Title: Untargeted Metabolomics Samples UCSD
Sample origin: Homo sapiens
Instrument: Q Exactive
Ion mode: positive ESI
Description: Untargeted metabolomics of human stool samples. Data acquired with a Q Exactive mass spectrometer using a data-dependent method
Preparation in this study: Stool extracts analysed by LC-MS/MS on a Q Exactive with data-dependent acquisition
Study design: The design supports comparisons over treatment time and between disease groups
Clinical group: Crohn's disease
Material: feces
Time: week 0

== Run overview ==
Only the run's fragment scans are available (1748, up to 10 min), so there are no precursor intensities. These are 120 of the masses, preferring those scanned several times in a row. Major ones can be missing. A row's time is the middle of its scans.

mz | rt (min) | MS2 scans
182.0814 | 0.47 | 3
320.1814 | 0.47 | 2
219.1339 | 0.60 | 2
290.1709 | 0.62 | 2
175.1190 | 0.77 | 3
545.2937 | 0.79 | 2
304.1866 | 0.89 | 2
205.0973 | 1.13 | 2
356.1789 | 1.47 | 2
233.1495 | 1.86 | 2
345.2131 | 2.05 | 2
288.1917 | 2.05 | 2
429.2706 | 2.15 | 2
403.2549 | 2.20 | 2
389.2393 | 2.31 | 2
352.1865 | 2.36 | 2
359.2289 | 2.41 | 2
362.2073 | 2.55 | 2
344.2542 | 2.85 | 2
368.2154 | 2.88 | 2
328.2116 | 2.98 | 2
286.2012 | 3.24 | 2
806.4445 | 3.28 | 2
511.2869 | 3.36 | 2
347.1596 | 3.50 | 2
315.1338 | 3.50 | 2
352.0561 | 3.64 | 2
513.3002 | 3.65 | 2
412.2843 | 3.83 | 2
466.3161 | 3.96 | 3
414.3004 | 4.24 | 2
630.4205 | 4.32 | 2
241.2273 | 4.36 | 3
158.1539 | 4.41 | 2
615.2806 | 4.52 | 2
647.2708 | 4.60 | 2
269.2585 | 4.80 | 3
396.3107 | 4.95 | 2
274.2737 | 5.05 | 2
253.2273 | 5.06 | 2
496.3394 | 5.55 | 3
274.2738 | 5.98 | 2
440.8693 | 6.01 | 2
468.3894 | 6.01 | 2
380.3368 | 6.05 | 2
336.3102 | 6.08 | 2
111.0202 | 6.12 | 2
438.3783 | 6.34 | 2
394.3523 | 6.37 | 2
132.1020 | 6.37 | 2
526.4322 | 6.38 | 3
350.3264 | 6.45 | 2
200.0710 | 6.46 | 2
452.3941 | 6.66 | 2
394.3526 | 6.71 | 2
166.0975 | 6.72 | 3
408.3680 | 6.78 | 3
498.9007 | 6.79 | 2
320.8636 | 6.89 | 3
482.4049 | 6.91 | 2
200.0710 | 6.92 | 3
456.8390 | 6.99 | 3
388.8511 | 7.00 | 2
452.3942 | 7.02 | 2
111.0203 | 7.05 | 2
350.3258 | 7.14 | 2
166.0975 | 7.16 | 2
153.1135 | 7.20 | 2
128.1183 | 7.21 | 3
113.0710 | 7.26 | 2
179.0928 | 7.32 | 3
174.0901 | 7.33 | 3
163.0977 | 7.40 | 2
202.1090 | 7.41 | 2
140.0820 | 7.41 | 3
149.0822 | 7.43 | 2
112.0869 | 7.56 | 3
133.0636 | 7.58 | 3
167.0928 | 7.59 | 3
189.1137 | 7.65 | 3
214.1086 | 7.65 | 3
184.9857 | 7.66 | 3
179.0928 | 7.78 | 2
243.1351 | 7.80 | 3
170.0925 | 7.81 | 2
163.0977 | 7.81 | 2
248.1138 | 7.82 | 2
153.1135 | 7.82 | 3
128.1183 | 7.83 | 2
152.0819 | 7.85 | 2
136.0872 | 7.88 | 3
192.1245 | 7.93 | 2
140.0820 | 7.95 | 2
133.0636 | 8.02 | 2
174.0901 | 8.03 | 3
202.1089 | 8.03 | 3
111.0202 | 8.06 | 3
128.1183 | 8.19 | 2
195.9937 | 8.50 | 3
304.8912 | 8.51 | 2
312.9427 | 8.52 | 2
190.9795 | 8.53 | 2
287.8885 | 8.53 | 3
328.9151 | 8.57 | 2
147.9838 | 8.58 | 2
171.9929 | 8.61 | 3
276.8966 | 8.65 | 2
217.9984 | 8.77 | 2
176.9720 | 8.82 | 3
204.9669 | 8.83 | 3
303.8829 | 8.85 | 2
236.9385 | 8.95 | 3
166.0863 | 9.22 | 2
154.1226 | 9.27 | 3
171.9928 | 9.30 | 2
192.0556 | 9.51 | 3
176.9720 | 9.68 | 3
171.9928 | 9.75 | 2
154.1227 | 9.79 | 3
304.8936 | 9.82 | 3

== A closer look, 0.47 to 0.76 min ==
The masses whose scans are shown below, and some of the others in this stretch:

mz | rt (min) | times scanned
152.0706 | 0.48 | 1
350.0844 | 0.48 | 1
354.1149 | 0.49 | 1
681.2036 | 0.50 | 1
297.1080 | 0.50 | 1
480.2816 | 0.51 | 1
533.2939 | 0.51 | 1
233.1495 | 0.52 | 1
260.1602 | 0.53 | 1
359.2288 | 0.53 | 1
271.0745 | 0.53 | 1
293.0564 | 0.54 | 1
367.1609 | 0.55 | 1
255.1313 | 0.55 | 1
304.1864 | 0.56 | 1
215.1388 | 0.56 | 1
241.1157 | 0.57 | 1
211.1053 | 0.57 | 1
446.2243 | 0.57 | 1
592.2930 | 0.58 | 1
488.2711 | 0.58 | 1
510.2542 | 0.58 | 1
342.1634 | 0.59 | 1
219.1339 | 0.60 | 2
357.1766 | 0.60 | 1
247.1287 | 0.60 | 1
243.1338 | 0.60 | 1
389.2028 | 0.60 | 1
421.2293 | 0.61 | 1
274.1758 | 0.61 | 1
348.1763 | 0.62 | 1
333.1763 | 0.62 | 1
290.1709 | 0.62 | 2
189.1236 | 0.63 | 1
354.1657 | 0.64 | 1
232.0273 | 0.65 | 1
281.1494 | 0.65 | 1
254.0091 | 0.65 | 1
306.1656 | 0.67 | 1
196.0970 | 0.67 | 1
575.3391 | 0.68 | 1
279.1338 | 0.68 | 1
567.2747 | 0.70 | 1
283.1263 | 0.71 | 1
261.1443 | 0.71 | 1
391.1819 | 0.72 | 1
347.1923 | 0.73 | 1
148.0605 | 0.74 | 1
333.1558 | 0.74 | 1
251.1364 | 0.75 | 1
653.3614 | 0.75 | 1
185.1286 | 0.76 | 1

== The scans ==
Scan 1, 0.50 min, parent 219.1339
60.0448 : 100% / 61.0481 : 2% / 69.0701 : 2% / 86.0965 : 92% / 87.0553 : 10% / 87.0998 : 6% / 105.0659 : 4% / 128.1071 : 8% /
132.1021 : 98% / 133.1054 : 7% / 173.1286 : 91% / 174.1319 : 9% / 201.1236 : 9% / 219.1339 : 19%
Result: Putatively Serylleucine (C9H18N2O4, [M+H]+): CC(C)CC(NC(=O)C(N)CO)C(=O)O Stereochemistry is not determined.
Annotated peaks:
  219.1339 = C9H19N2O4+ (precursor)
  201.1236 = C9H17N2O3+ (loss of H2O)
  173.1286 = C8H17N2O2+ (loss of CH2O2)
  132.1021 = C6H14NO2+ (loss of C3H5NO2)
  128.1071 = C7H14NO+ (loss of C2H5NO3)
  105.0659 = C3H9N2O2+ (loss of C6H10O2)
  87.0553 = C3H7N2O+ (loss of C6H12O3)
  86.0965 = C5H12N+ (loss of C4H7NO4)
  69.0701 = C5H9+ (loss of C4H10N2O4)
  60.0448 = C2H6NO+ (loss of C7H13NO3)

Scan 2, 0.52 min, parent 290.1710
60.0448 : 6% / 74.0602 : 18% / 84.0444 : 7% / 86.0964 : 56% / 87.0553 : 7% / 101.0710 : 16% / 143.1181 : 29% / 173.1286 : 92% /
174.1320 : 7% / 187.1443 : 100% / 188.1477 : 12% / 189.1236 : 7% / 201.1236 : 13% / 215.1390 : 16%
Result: C12H24N3O5+; most likely C12H23N3O5 as [M+H]+. No structure assigned.
Candidates for C12H23N3O5 [M+H]+, with the chance of each:
  Leu-Ser-Ala, CC(C)CC(N)C(=O)NC(CO)C(=O)NC(C)C(=O)O 16%
  Ile-Ser-Ala, CCC(C)C(N)C(=O)NC(CO)C(=O)NC(C)C(=O)O 5%
  something else 79%
Annotated peaks:
  215.1390 = C10H19N2O3+ (loss of C2H5NO2)
  201.1236 = C9H17N2O3+ (loss of C3H7NO2)
  189.1236 = C8H17N2O3+ (loss of C4H7NO2)
  187.1443 = C9H19N2O2+ (loss of C3H5NO3)
  173.1286 = C8H17N2O2+ (loss of C4H7NO3)
  143.1181 = C7H15N2O+ (loss of C5H9NO4)
  101.0710 = C4H9N2O+ (loss of C8H15NO4)
  87.0553 = C3H7N2O+
  86.0964 = C5H12N+
  84.0444 = C4H6NO+
  74.0602 = C3H8NO+
  60.0448 = C2H6NO+

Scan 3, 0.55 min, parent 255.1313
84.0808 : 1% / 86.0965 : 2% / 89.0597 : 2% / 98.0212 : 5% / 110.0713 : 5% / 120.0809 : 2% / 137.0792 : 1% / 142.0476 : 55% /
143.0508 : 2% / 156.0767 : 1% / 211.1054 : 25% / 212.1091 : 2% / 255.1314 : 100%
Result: C10H20N2NaO4+; most likely C10H20N2O4 as [M+Na]+. No structure assigned.
Candidates for C10H20N2O4 [M+Na]+, with the chance of each:
  Thr-Ile, CCC(C)C(NC(=O)C(N)C(C)O)C(=O)O 14%
  Threonylleucine, CC(C)CC(NC(=O)C(N)C(C)O)C(=O)O 7%
  something else 79%
Annotated peaks:
  255.1314 = C10H20N2NaO4+ (precursor)
  211.1054 = C8H16N2NaO3+ (loss of C2H4O)
  142.0476 = C4H9NNaO3+ (loss of C6H11NO)
  120.0809 = C8H10N+
  98.0212 = C2H5NNaO2+ (loss of C8H15NO2)
  86.0965 = C5H12N+ (loss of C5H8NNaO4)

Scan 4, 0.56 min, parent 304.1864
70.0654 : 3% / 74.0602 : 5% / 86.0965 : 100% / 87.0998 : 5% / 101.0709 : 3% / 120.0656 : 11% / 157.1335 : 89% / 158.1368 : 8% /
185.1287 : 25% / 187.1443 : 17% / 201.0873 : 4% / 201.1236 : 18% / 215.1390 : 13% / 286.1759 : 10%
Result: C13H26N3O5+; most likely C13H25N3O5 as [M+H]+. No structure assigned. Class: Polypeptides.
Annotated peaks:
  286.1759 = C13H24N3O4+ (loss of H2O)
  215.1390 = C10H19N2O3+ (loss of C3H7NO2)
  201.1236 = C9H17N2O3+ (loss of C4H9NO2)
  187.1443 = C9H19N2O2+ (loss of C4H7NO3)
  185.1287 = C9H17N2O2+ (loss of C4H9NO3)
  157.1335 = C8H17N2O+ (loss of C5H9NO4)
  120.0656 = C4H10NO3+ (loss of C9H16N2O2)
  86.0965 = C5H12N+
  74.0602 = C3H8NO+

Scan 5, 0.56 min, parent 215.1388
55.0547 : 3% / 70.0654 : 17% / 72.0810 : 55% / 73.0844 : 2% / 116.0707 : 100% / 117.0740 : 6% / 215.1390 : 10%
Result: Valylproline, C10H18N2O3, [M+H]+, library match (level 2). SMILES CC(C)C(N)C(=O)N1CCCC1C(=O)O.
Annotated peaks:
  215.1390 = C10H19N2O3+ (precursor)
  116.0707 = C5H10NO2+ (piece *N1CCCC1C(=O)O)
  72.0810 = C4H10N+ valine immonium
  70.0654 = C4H8N+ pyrrolinium (proline/pyrrolidine immonium)
  55.0547 = C4H7+ (loss of C6H12N2O3)

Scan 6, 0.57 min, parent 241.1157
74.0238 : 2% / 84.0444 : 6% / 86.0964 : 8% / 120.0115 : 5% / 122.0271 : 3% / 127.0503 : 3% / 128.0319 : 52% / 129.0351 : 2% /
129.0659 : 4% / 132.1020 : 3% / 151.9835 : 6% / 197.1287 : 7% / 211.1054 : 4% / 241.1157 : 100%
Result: Comes out with scan 1, and the two masses fit one molecule, C9H18N2O4, as [M+H]+ there and [M+Na]+ here. That would make the ion C9H18N2NaO4+.
Annotated peaks:
  241.1157 = C9H18N2NaO4+ (precursor)
  211.1054 = C8H16N2NaO3+ (loss of CH2O)
  132.1020 = C6H14NO2+ (loss of C3H4NNaO2)
  129.0659 = C5H9N2O2+ (loss of C4H9NaO2)
  128.0319 = C3H7NNaO3+ (loss of C6H11NO)
  127.0503 = C5H7N2O2+
  86.0964 = C5H12N+ (loss of C4H6NNaO4)
  84.0444 = C4H6NO+ (loss of C5H12NNaO3)
  74.0238 = C2H4NO2+ (loss of C7H14NNaO2)

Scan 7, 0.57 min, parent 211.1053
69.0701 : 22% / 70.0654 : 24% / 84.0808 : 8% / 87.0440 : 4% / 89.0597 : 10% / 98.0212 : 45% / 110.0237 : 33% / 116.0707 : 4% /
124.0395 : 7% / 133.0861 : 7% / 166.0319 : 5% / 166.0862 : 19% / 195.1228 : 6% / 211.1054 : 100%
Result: C8H16N2NaO3+; most likely C8H16N2O3 as [M+Na]+. No structure assigned. Class: Carboxylic acids and derivatives.
Annotated peaks:
  211.1054 = C8H16N2NaO3+ (precursor)
  133.0861 = C6H13O3+ (loss of C2H3N2Na)
  124.0395 = C6H6NO2+
  116.0707 = C5H10NO2+ (loss of C3H6NNaO)
  110.0237 = C5H4NO2+
  98.0212 = C2H5NNaO2+ (loss of C6H11NO)
  89.0597 = C4H9O2+ (loss of C4H7N2NaO)
  87.0440 = C4H7O2+ (loss of C4H9N2NaO)
  84.0808 = C5H10N+ (loss of C3H6NNaO3)
  70.0654 = C4H8N+ (loss of C4H8NNaO3)
  69.0701 = C5H9+ (loss of C3H7N2NaO3)

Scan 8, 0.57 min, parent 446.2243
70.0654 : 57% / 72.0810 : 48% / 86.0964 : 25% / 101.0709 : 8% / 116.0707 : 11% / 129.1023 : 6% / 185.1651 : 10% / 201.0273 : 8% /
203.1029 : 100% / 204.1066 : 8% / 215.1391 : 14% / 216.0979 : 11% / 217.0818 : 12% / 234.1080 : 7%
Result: By mass alone: 129.1023 C6H13N2O+, 116.0707 C5H10NO2+, 101.0709 C4H9N2O+, 86.0964 C5H12N+, 72.0810 C4H10N+, 70.0654 C4H8N+. Tentative formulas, best first: C18H32N5O8+, score 0.36.

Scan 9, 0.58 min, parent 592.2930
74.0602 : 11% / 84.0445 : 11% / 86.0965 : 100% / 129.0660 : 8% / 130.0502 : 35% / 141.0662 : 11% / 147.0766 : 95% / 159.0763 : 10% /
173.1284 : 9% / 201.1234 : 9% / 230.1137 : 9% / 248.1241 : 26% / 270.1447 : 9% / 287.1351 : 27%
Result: By mass alone: 173.1284 C8H17N2O2+, 159.0763 C6H11N2O3+, 147.0766 C5H11N2O3+, 141.0662 C6H9N2O2+, 130.0502 C5H8NO3+, 129.0660 C5H9N2O2+, 86.0965 C5H12N+, 84.0445 C4H6NO+, 74.0602 C3H8NO+.

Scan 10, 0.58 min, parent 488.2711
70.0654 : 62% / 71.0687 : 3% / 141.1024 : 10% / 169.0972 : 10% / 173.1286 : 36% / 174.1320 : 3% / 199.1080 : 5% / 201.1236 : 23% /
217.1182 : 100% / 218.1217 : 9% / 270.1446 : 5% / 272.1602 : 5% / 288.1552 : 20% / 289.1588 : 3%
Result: C21H38N5O8+; most likely C21H37N5O8 as [M+H]+. No structure assigned.
Annotated peaks:
  288.1552 = C12H22N3O5+
  272.1602 = C12H22N3O4+
  270.1446 = C12H20N3O4+
  217.1182 = C9H17N2O4+
  201.1236 = C9H17N2O3+
  199.1080 = C9H15N2O3+
  173.1286 = C8H17N2O2+
  169.0972 = C8H13N2O2+
  141.1024 = C7H13N2O+
  70.0654 = C4H8N+

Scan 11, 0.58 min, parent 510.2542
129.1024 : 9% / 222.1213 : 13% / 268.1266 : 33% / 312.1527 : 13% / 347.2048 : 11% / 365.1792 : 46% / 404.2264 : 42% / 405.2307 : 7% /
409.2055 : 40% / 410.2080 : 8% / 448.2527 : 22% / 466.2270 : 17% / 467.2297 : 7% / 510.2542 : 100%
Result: Comes out with scan 10, and together they fit one molecule, C21H37N5O8, as [M+H]+ there and [M+Na]+ here. The ion is then C21H37N5NaO8+.
Annotated peaks:
  510.2542 = C21H37N5NaO8+ (precursor)
  466.2270 = C19H33N5NaO7+ (loss of C2H4O)
  448.2527 = C20H35N5NaO5+ (loss of CH2O3)
  409.2055 = C17H30N4NaO6+ (loss of C4H7NO2)
  365.1792 = C15H26N4NaO5+ (loss of C6H11NO3)
  312.1527 = C12H23N3NaO5+ (loss of C9H14N2O3)
  268.1266 = C10H19N3NaO4+
  222.1213 = C9H17N3NaO2+
  129.1024 = C6H13N2O+

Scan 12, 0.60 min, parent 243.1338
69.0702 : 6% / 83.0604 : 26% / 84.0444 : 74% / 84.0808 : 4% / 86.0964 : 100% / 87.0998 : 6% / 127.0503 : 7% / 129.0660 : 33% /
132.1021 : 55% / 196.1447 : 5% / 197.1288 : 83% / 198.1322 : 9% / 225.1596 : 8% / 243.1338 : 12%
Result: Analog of Pyroglutamylvaline (CC(C)C(NC(=O)C1CCC(=O)N1)C(=O)O); mass difference +14.0157, +CH2. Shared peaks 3, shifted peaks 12. That gives C11H18N2O4 ([M+H]+). Reads as one more CH2 (methylated form or homolog). The link is tentative.
Annotated peaks:
  243.1338 = C11H19N2O4+ (precursor)
  197.1288 = C10H17N2O2+ (loss of CH2O2)
  132.1021 = C6H14NO2+ (loss of C5H5NO2)
  129.0660 = C5H9N2O2+ (loss of C6H10O2)
  86.0964 = C5H12N+ (loss of C6H7NO4)
  84.0808 = C5H10N+ (loss of C6H9NO4)
  84.0444 = C4H6NO+ (loss of C7H13NO3)
  69.0702 = C5H9+ (loss of C6H10N2O4)

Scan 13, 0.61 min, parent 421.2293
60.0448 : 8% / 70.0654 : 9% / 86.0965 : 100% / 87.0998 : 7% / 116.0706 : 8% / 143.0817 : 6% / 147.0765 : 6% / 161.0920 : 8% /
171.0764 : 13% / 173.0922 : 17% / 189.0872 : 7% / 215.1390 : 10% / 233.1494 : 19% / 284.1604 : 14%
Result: Ion formula probably C17H33N4O8+. This ion alone may not settle the call.
Annotated peaks:
  284.1604 = C13H22N3O4+ (loss of C4H11NO4)
  233.1494 = C10H21N2O4+ (loss of C7H12N2O4)
  215.1390 = C10H19N2O3+
  189.0872 = C7H13N2O4+
  173.0922 = C7H13N2O3+
  171.0764 = C7H11N2O3+
  161.0920 = C6H13N2O3+
  147.0765 = C5H11N2O3+
  143.0817 = C6H11N2O2+
  116.0706 = C5H10NO2+
  86.0965 = C5H12N+
  70.0654 = C4H8N+
  60.0448 = C2H6NO+

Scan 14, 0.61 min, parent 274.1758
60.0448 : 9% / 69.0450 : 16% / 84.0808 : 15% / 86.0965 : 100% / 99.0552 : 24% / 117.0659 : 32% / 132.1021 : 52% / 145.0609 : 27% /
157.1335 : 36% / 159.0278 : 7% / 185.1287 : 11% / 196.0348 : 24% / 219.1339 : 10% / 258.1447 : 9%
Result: C12H24N3O4+; most likely C12H23N3O4 as [M+H]+. No structure assigned.
Candidates for C12H23N3O4 [M+H]+, with the chance of each:
  Ala-Leu-Ala, CC(C)CC(NC(=O)C(C)N)C(=O)NC(C)C(=O)O 17%
  Ala-Ile-Ala, CCC(C)C(NC(=O)C(C)N)C(=O)NC(C)C(=O)O 10%
  Ala-Ala-Ile, CCC(C)C(NC(=O)C(C)NC(=O)C(C)N)C(=O)O 7%
  Leu-Ala-Ala, CC(C)CC(N)C(=O)NC(C)C(=O)NC(C)C(=O)O 4%
  something else 62%
Annotated peaks:
  258.1447 = C11H20N3O4+ (loss of CH4)
  219.1339 = C9H19N2O4+ (loss of C3H5N)
  185.1287 = C9H17N2O2+ (loss of C3H7NO2)
  157.1335 = C8H17N2O+ (loss of C4H7NO3)
  145.0609 = C5H9N2O3+ (loss of C7H15NO)
  132.1021 = C6H14NO2+ (loss of C6H10N2O2)
  117.0659 = C4H9N2O2+ (loss of C8H15NO2)
  99.0552 = C4H7N2O+ (loss of C8H17NO3)
  86.0965 = C5H12N+ (loss of C7H12N2O4)
  84.0808 = C5H10N+ (loss of C7H14N2O4)
  69.0450 = C3H5N2+
  60.0448 = C2H6NO+

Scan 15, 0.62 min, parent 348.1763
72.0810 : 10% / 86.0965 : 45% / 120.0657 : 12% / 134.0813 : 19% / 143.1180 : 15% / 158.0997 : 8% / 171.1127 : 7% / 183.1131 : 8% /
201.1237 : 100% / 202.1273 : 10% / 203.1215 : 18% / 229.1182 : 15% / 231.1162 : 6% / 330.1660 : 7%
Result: C14H26N3O7+; most likely C14H25N3O7 as [M+H]+. No structure assigned.
Candidates for C14H25N3O7 [M+H]+, with the chance of each:
  Asp-Leu-Thr, CC(C)CC(NC(=O)C(N)CC(=O)O)C(=O)NC(C(=O)O)C(C)O 13%
  Asp-Ile-Thr, CCC(C)C(NC(=O)C(N)CC(=O)O)C(=O)NC(C(=O)O)C(C)O 7%
  something else 80%
Annotated peaks:
  330.1660 = C14H24N3O6+ (loss of H2O)
  229.1182 = C10H17N2O4+ (loss of C4H9NO3)
  201.1237 = C9H17N2O3+ (loss of C5H9NO4)
  183.1131 = C9H15N2O2+ (loss of C5H11NO5)
  171.1127 = C8H15N2O2+ (loss of C6H11NO5)
  143.1180 = C7H15N2O+
  134.0813 = C5H12NO3+
  120.0657 = C4H10NO3+
  86.0965 = C5H12N+
  72.0810 = C4H10N+

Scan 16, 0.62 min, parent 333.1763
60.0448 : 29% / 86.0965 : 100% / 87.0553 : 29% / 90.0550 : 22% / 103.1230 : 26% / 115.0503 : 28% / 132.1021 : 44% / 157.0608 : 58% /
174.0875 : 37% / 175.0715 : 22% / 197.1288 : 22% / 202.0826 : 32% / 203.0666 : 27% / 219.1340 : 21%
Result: C13H25N4O6+; most likely C13H24N4O6 as [M+H]+. No structure assigned.
Candidates for C13H24N4O6 [M+H]+, with the chance of each:
  Asn-Ser-Leu, CC(C)CC(NC(=O)C(CO)NC(=O)C(N)CC(N)=O)C(=O)O 21%
  something else 79%
Annotated peaks:
  219.1340 = C9H19N2O4+ (loss of C4H6N2O2)
  203.0666 = C7H11N2O5+ (loss of C6H14N2O)
  202.0826 = C7H12N3O4+ (loss of C6H13NO2)
  197.1288 = C10H17N2O2+ (loss of C3H8N2O4)
  175.0715 = C6H11N2O4+ (loss of C7H14N2O2)
  174.0875 = C6H12N3O3+ (loss of C7H13NO3)
  157.0608 = C6H9N2O3+ (loss of C7H16N2O3)
  132.1021 = C6H14NO2+
  115.0503 = C4H7N2O2+
  103.1230 = C5H15N2+
  90.0550 = C3H8NO2+
  87.0553 = C3H7N2O+
  86.0965 = C5H12N+
  60.0448 = C2H6NO+

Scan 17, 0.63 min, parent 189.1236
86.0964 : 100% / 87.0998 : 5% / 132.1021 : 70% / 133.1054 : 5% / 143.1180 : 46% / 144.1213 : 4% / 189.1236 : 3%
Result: Elutes with scan 7, and the two masses fit one molecule, C8H16N2O3, as [M+Na]+ there and [M+H]+ here. That would make the ion C8H17N2O3+.
Candidates for C8H16N2O3 [M+H]+, with the chance of each:
  Gly-Ile, CCC(C)C(NC(=O)CN)C(=O)O 15%
  Gly-Leu, CC(C)CC(NC(=O)CN)C(=O)O 12%
  something else 73%
Annotated peaks:
  189.1236 = C8H17N2O3+ (precursor)
  143.1180 = C7H15N2O+ (loss of CH2O2)
  132.1021 = C6H14NO2+ (loss of C2H3NO)
  86.0964 = C5H12N+ (loss of C3H5NO3)

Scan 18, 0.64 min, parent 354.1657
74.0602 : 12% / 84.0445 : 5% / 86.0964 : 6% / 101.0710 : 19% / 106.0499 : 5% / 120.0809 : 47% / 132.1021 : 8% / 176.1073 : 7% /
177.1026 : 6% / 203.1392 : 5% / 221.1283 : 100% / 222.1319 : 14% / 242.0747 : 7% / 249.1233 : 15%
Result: Likely Thr-Phe-Ser, CC(O)C(N)C(=O)NC(Cc1ccccc1)C(=O)NC(CO)C(=O)O or a close isomer (C16H23N3O6, [M+H]+).
Annotated peaks:
  249.1233 = C13H17N2O3+ (loss of C3H7NO3)
  221.1283 = C12H17N2O2+ (loss of C4H7NO4)
  203.1392 = C9H19N2O3+ (loss of C7H5NO3)
  177.1026 = C10H13N2O+ (loss of C6H11NO5)
  176.1073 = C11H14NO+ (loss of C5H10N2O5)
  132.1021 = C6H14NO2+
  120.0809 = C8H10N+
  106.0499 = C3H8NO3+
  101.0710 = C4H9N2O+
  86.0964 = C5H12N+
  84.0445 = C4H6NO+
  74.0602 = C3H8NO+

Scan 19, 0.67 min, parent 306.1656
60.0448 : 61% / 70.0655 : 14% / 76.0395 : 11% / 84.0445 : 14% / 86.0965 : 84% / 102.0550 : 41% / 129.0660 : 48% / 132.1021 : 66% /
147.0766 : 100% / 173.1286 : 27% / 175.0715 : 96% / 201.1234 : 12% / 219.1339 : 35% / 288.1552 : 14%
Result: C12H24N3O6+; most likely C12H23N3O6 as [M+H]+. No structure assigned.
Candidates for C12H23N3O6 [M+H]+, with the chance of each:
  Ser-Ser-Leu, CC(C)CC(NC(=O)C(CO)NC(=O)C(N)CO)C(=O)O 49%
  Ser-Ser-Ile, CCC(C)C(NC(=O)C(CO)NC(=O)C(N)CO)C(=O)O 10%
  something else 41%
Annotated peaks:
  288.1552 = C12H22N3O5+ (loss of H2O)
  219.1339 = C9H19N2O4+ (loss of C3H5NO2)
  201.1234 = C9H17N2O3+ (loss of C3H7NO3)
  175.0715 = C6H11N2O4+ (loss of C6H13NO2)
  173.1286 = C8H17N2O2+ (loss of C4H7NO4)
  147.0766 = C5H11N2O3+ (loss of C7H13NO3)
  132.1021 = C6H14NO2+ (loss of C6H10N2O4)
  129.0660 = C5H9N2O2+ (loss of C7H15NO4)
  102.0550 = C4H8NO2+
  86.0965 = C5H12N+
  84.0445 = C4H6NO+
  76.0395 = C2H6NO2+
  70.0655 = C4H8N+
  60.0448 = C2H6NO+

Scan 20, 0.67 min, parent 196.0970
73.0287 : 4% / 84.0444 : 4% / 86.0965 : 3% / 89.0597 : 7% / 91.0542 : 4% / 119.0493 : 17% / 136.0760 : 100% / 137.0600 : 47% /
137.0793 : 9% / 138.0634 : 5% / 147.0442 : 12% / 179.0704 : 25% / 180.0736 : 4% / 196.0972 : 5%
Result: Formula C10H13NO3, ion [M+H]+. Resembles Tyrosine methyl ester (c1cc(O)ccc1CC(N)C(=O)OC) but not peak for peak; possibly an isomer.
Annotated peaks:
  196.0972 = C10H14NO3+ (precursor)
  179.0704 = C10H11O3+ (loss of NH3)
  147.0442 = C9H7O2+
  137.0600 = C8H9O2+ (loss of C2H5NO)
  136.0760 = C8H10NO+ (loss of C2H4O2)
  119.0493 = C8H7O+ (loss of C2H7NO2)
  91.0542 = C7H7+ (loss of C3H7NO3)

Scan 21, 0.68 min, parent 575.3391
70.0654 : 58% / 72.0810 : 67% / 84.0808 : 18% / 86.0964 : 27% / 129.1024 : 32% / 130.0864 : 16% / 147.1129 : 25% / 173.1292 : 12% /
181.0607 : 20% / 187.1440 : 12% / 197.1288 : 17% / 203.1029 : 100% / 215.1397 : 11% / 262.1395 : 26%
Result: C25H47N6O9+; most likely C25H46N6O9 as [M+H]+. No structure assigned. This scan alone may not settle the call.
Annotated peaks:
  262.1395 = C10H20N3O5+
  215.1397 = C10H19N2O3+
  203.1029 = C8H15N2O4+
  197.1288 = C10H17N2O2+
  187.1440 = C9H19N2O2+
  181.0607 = C8H9N2O3+
  173.1292 = C8H17N2O2+
  147.1129 = C6H15N2O2+
  130.0864 = C6H12NO2+
  129.1024 = C6H13N2O+
  86.0964 = C5H12N+
  84.0808 = C5H10N+
  72.0810 = C4H10N+
  70.0654 = C4H8N+

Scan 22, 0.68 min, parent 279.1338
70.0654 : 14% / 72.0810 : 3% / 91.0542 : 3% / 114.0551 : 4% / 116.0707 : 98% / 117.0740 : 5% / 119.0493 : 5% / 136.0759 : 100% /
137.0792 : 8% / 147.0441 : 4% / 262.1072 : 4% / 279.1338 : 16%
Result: [M+H]+ of tyrosyl-proline (C14H18N2O4); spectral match. NC(Cc1ccc(O)cc1)C(=O)N1CCCC1C(=O)O.
Annotated peaks:
  279.1338 = C14H19N2O4+ (precursor)
  262.1072 = C14H16NO4+ (loss of NH3)
  147.0441 = C9H7O2+ (loss of C5H12N2O2)
  136.0759 = C8H10NO+ tyrosine immonium
  119.0493 = C8H7O+ (loss of C6H12N2O3)
  116.0707 = C5H10NO2+ (piece *N1CCCC1C(=O)O)
  114.0551 = C5H8NO2+ (piece *N1CCCC1C(=O)O)
  91.0542 = C7H7+ benzyl/tropylium
  72.0810 = C4H10N+
  70.0654 = C4H8N+ pyrrolinium (proline/pyrrolidine immonium)

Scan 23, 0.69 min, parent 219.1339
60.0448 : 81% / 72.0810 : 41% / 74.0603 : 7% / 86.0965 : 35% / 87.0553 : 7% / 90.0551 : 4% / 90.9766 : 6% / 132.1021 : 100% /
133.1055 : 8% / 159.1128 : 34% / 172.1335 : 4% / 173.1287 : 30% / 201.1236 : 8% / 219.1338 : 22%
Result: Ion formula C9H19N2O4+; adduct and structure open.
Annotated peaks:
  219.1338 = C9H19N2O4+ (precursor)
  201.1236 = C9H17N2O3+ (loss of H2O)
  173.1287 = C8H17N2O2+ (loss of CH2O2)
  159.1128 = C7H15N2O2+ (loss of C2H4O2)
  132.1021 = C6H14NO2+ (loss of C3H5NO2)
  87.0553 = C3H7N2O+ (loss of C6H12O3)
  86.0965 = C5H12N+ (loss of C4H7NO4)
  74.0603 = C3H8NO+ (loss of C6H11NO3)
  72.0810 = C4H10N+ (loss of C5H9NO4)
  60.0448 = C2H6NO+ (loss of C7H13NO3)

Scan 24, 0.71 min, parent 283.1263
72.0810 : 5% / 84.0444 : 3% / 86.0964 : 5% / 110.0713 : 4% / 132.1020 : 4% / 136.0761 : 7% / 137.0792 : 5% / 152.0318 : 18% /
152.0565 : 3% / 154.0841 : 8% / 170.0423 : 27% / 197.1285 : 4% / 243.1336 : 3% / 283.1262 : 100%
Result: C11H20N2NaO5+; most likely C11H20N2O5 as [M+Na]+. No structure assigned.
Annotated peaks:
  283.1262 = C11H20N2NaO5+ (precursor)
  243.1336 = C11H19N2O4+ (loss of HNaO)
  197.1285 = C10H17N2O2+ (loss of CH3NaO3)
  170.0423 = C5H9NNaO4+ (loss of C6H11NO)
  154.0841 = C6H13NNaO2+ (loss of C5H7NO3)
  152.0318 = C5H7NNaO3+ (loss of C6H13NO2)
  136.0761 = C8H10NO+
  132.1020 = C6H14NO2+ (loss of C5H6NNaO3)
  86.0964 = C5H12N+ (loss of C6H8NNaO5)
  84.0444 = C4H6NO+ (loss of C7H14NNaO4)
  72.0810 = C4H10N+

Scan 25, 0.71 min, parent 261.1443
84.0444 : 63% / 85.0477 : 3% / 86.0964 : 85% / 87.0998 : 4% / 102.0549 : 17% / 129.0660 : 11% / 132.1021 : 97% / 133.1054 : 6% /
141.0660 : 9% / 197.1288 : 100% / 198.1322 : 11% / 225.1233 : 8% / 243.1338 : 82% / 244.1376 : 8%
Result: Elutes with scan 24, and the two masses fit one molecule, C11H20N2O5, as [M+Na]+ there and [M+H]+ here. So this ion is probably C11H21N2O5+.
Candidates for C11H20N2O5 [M+H]+, with the chance of each:
  glutamylisoleucine, CCC(C)C(NC(=O)C(N)CCC(=O)O)C(=O)O 43%
  Glu-Leu, CC(C)CC(NC(=O)C(N)CCC(=O)O)C(=O)O 3%
  gamma-Glu-Ile, CCC(C)C(NC(=O)CCC(N)C(=O)O)C(=O)O 3%
  something else 51%
Annotated peaks:
  243.1338 = C11H19N2O4+ (loss of H2O)
  225.1233 = C11H17N2O3+ (loss of 2 H2O)
  197.1288 = C10H17N2O2+ (loss of CH2O2 + H2O)
  141.0660 = C6H9N2O2+ (loss of C5H12O3)
  132.1021 = C6H14NO2+ (loss of C5H7NO3)
  129.0660 = C5H9N2O2+ (loss of C6H12O3)
  102.0549 = C4H8NO2+ (loss of C7H13NO3)
  86.0964 = C5H12N+ (loss of C6H9NO5)
  84.0444 = C4H6NO+ (loss of C7H15NO4)

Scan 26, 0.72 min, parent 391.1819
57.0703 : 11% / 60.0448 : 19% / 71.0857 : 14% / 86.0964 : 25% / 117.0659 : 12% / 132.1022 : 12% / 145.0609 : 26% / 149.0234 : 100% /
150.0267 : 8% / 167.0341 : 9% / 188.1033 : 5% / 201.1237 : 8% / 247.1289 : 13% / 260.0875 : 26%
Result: C15H27N4O8+; most likely C15H26N4O8 as [M+H]+. No structure assigned. Class: Polypeptides.
Candidates for C15H26N4O8 [M+H]+, with the chance of each:
  CC(C)CC(NC(=O)C(CC(=O)O)NC(=O)CNC(=O)C(N)CO)C(=O)O (in silico) 8%
  CCC(C)C(NC(=O)C(CC(=O)O)NC(=O)CNC(=O)C(N)CO)C(=O)O (in silico) 5%
  something else 87%
Annotated peaks:
  260.0875 = C9H14N3O6+ (loss of C6H13NO2)
  247.1289 = C10H19N2O5+ (loss of C5H8N2O3)
  201.1237 = C9H17N2O3+ (loss of C6H10N2O5)
  188.1033 = C7H14N3O3+
  167.0341 = C8H7O4+
  149.0234 = C8H5O3+
  145.0609 = C5H9N2O3+
  132.1022 = C6H14NO2+
  117.0659 = C4H9N2O2+
  86.0964 = C5H12N+
  71.0857 = C5H11+
  60.0448 = C2H6NO+
  57.0703 = C4H9+

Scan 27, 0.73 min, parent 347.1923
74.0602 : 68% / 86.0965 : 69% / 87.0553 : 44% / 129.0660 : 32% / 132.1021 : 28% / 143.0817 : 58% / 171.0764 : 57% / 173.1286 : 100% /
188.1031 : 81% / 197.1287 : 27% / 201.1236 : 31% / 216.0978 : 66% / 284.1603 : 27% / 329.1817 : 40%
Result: C14H27N4O6+; most likely C14H26N4O6 as [M+H]+. No structure assigned.
Candidates for C14H26N4O6 [M+H]+, with the chance of each:
  Asn-Thr-Leu, CC(C)CC(NC(=O)C(NC(=O)C(N)CC(N)=O)C(C)O)C(=O)O 13%
  Asn-Thr-Ile, CCC(C)C(NC(=O)C(NC(=O)C(N)CC(N)=O)C(C)O)C(=O)O 6%
  something else 81%
Annotated peaks:
  329.1817 = C14H25N4O5+ (loss of H2O)
  284.1603 = C13H22N3O4+ (loss of CH5NO2)
  216.0978 = C8H14N3O4+ (loss of C6H13NO2)
  201.1236 = C9H17N2O3+ (loss of C5H10N2O3)
  197.1287 = C10H17N2O2+ (loss of C4H10N2O4)
  188.1031 = C7H14N3O3+ (loss of C7H13NO3)
  173.1286 = C8H17N2O2+ (loss of C6H10N2O4)
  171.0764 = C7H11N2O3+ (loss of C7H16N2O3)
  143.0817 = C6H11N2O2+
  132.1021 = C6H14NO2+
  129.0660 = C5H9N2O2+
  87.0553 = C3H7N2O+
  86.0965 = C5H12N+
  74.0602 = C3H8NO+

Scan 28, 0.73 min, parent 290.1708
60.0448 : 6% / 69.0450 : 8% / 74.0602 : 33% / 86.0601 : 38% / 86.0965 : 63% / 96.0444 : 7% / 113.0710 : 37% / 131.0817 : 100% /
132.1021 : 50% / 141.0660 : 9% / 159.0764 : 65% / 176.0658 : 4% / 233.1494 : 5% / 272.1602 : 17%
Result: C12H24N3O5+; most likely C12H23N3O5 as [M+H]+. No structure assigned.
Candidates for C12H23N3O5 [M+H]+, with the chance of each:
  Gly-Thr-Leu, CC(C)CC(NC(=O)C(NC(=O)CN)C(C)O)C(=O)O 12%
  Ser-Ala-Leu, CC(C)CC(NC(=O)C(C)NC(=O)C(N)CO)C(=O)O 3%
  something else 85%
Annotated peaks:
  272.1602 = C12H22N3O4+ (loss of H2O)
  233.1494 = C10H21N2O4+ (loss of C2H3NO)
  176.0658 = C5H10N3O4+ (loss of C7H14O)
  159.0764 = C6H11N2O3+ (loss of C6H13NO2)
  141.0660 = C6H9N2O2+ (loss of C6H15NO3)
  132.1021 = C6H14NO2+ (loss of C6H10N2O3)
  131.0817 = C5H11N2O2+ (loss of C7H13NO3)
  113.0710 = C5H9N2O+ (loss of C7H15NO4)
  96.0444 = C5H6NO+ (loss of C7H18N2O4)
  86.0965 = C5H12N+
  86.0601 = C4H8NO+
  74.0602 = C3H8NO+
  69.0450 = C3H5N2+
  60.0448 = C2H6NO+

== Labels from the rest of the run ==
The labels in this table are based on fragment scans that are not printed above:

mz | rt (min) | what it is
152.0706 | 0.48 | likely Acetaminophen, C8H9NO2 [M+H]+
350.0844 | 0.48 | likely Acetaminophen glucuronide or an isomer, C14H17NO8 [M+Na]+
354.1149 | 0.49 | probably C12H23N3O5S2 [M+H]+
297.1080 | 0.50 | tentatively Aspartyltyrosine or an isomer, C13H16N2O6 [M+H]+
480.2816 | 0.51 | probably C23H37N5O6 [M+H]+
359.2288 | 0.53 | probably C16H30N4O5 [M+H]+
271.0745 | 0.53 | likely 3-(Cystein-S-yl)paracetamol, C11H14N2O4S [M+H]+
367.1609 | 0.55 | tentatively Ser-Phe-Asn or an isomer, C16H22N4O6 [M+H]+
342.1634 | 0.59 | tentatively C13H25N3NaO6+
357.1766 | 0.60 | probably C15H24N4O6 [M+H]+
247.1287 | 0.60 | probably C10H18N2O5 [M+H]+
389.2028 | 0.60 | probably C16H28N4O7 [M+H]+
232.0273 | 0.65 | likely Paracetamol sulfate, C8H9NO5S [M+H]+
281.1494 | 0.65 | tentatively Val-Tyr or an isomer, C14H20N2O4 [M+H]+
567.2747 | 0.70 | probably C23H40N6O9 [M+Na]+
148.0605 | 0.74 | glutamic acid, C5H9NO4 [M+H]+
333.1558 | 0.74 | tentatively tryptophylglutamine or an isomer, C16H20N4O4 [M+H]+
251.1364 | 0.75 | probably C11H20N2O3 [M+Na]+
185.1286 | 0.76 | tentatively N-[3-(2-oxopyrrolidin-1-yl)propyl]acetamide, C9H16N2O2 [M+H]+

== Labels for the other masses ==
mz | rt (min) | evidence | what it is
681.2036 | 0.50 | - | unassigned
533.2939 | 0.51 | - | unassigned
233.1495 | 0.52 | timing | probably [M+H]+ of the molecule that gives 255.1313 (C10H20N2O4)
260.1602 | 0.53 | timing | probably [M+NH4]+ of the molecule that gives 243.1338 (C11H18N2O4)
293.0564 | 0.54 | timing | probably [M+Na]+ of the molecule that gives 271.0745 (likely 3-(Cystein-S-yl)paracetamol)
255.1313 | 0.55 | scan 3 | probably C10H20N2O4 [M+Na]+
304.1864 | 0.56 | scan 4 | probably C13H25N3O5 [M+H]+
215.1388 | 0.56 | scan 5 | putatively Valylproline, C10H18N2O3 [M+H]+
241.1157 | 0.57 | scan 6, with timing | probably [M+Na]+ of the molecule that gives 219.1339 (putatively Serylleucine or an isomer)
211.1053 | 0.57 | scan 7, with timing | probably [M+Na]+ of the molecule that gives 189.1236 (C8H16N2O3)
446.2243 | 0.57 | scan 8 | unassigned
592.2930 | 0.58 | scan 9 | unassigned
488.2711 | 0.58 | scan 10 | probably C21H37N5O8 [M+H]+
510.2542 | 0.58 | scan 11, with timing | probably [M+Na]+ of the molecule that gives 488.2711 (C21H37N5O8)
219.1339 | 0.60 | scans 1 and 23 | putatively Serylleucine or an isomer, C9H18N2O4 [M+H]+
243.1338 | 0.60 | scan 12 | probably C11H18N2O4 [M+H]+
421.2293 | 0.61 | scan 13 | tentatively C17H33N4O8+
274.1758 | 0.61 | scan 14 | probably C12H23N3O4 [M+H]+
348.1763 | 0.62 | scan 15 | probably C14H25N3O7 [M+H]+
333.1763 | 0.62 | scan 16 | probably C13H24N4O6 [M+H]+
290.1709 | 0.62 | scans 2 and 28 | probably C12H23N3O5 [M+H]+
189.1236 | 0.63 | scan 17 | probably C8H16N2O3 [M+H]+
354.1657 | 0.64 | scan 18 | likely Thr-Phe-Ser or an isomer, C16H23N3O6 [M+H]+
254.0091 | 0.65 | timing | probably [M+Na]+ of the molecule that gives 232.0273 (likely Paracetamol sulfate)
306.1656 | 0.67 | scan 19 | probably C12H23N3O6 [M+H]+
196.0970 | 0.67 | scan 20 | tentatively Tyrosine methyl ester or an isomer, C10H13NO3 [M+H]+
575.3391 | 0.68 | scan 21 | probably C25H46N6O9 [M+H]+
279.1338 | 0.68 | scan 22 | putatively tyrosyl-proline, C14H18N2O4 [M+H]+
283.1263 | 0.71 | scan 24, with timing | probably [M+Na]+ of the molecule that gives 261.1443 (C11H20N2O5)
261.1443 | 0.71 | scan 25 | probably C11H20N2O5 [M+H]+
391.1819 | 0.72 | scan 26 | probably C15H26N4O8 [M+H]+
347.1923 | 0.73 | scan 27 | probably C14H26N4O6 [M+H]+
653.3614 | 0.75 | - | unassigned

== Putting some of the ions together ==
- At 0.53 min, 2 masses probably come from one molecule, likely 3-(Cystein-S-yl)paracetamol (C11H14N2O4S): 271.0745 [M+H]+ and 293.0564 [M+Na]+.
- At 0.55 min, 2 masses probably come from one molecule, C10H20N2O4: 255.1313 [M+Na]+ and 233.1495 [M+H]+.
- At 0.58 min, 2 masses probably come from one molecule, C21H37N5O8: 488.2711 [M+H]+ and 510.2542 [M+Na]+.
- At 0.60 min, 2 masses probably come from one molecule, putatively Serylleucine or an isomer (C9H18N2O4): 219.1339 [M+H]+ and 241.1157 [M+Na]+.
- At 0.60 min, 2 masses probably come from one molecule, C11H18N2O4: 243.1338 [M+H]+ and 260.1602 [M+NH4]+.
- At 0.63 min, 2 masses probably come from one molecule, C8H16N2O3: 189.1236 [M+H]+ and 211.1053 [M+Na]+.
- At 0.65 min, 2 masses probably come from one molecule, likely Paracetamol sulfate (C8H9NO5S): 232.0273 [M+H]+ and 254.0091 [M+Na]+.
- At 0.71 min, 2 masses probably come from one molecule, C11H20N2O5: 261.1443 [M+H]+ and 283.1263 [M+Na]+.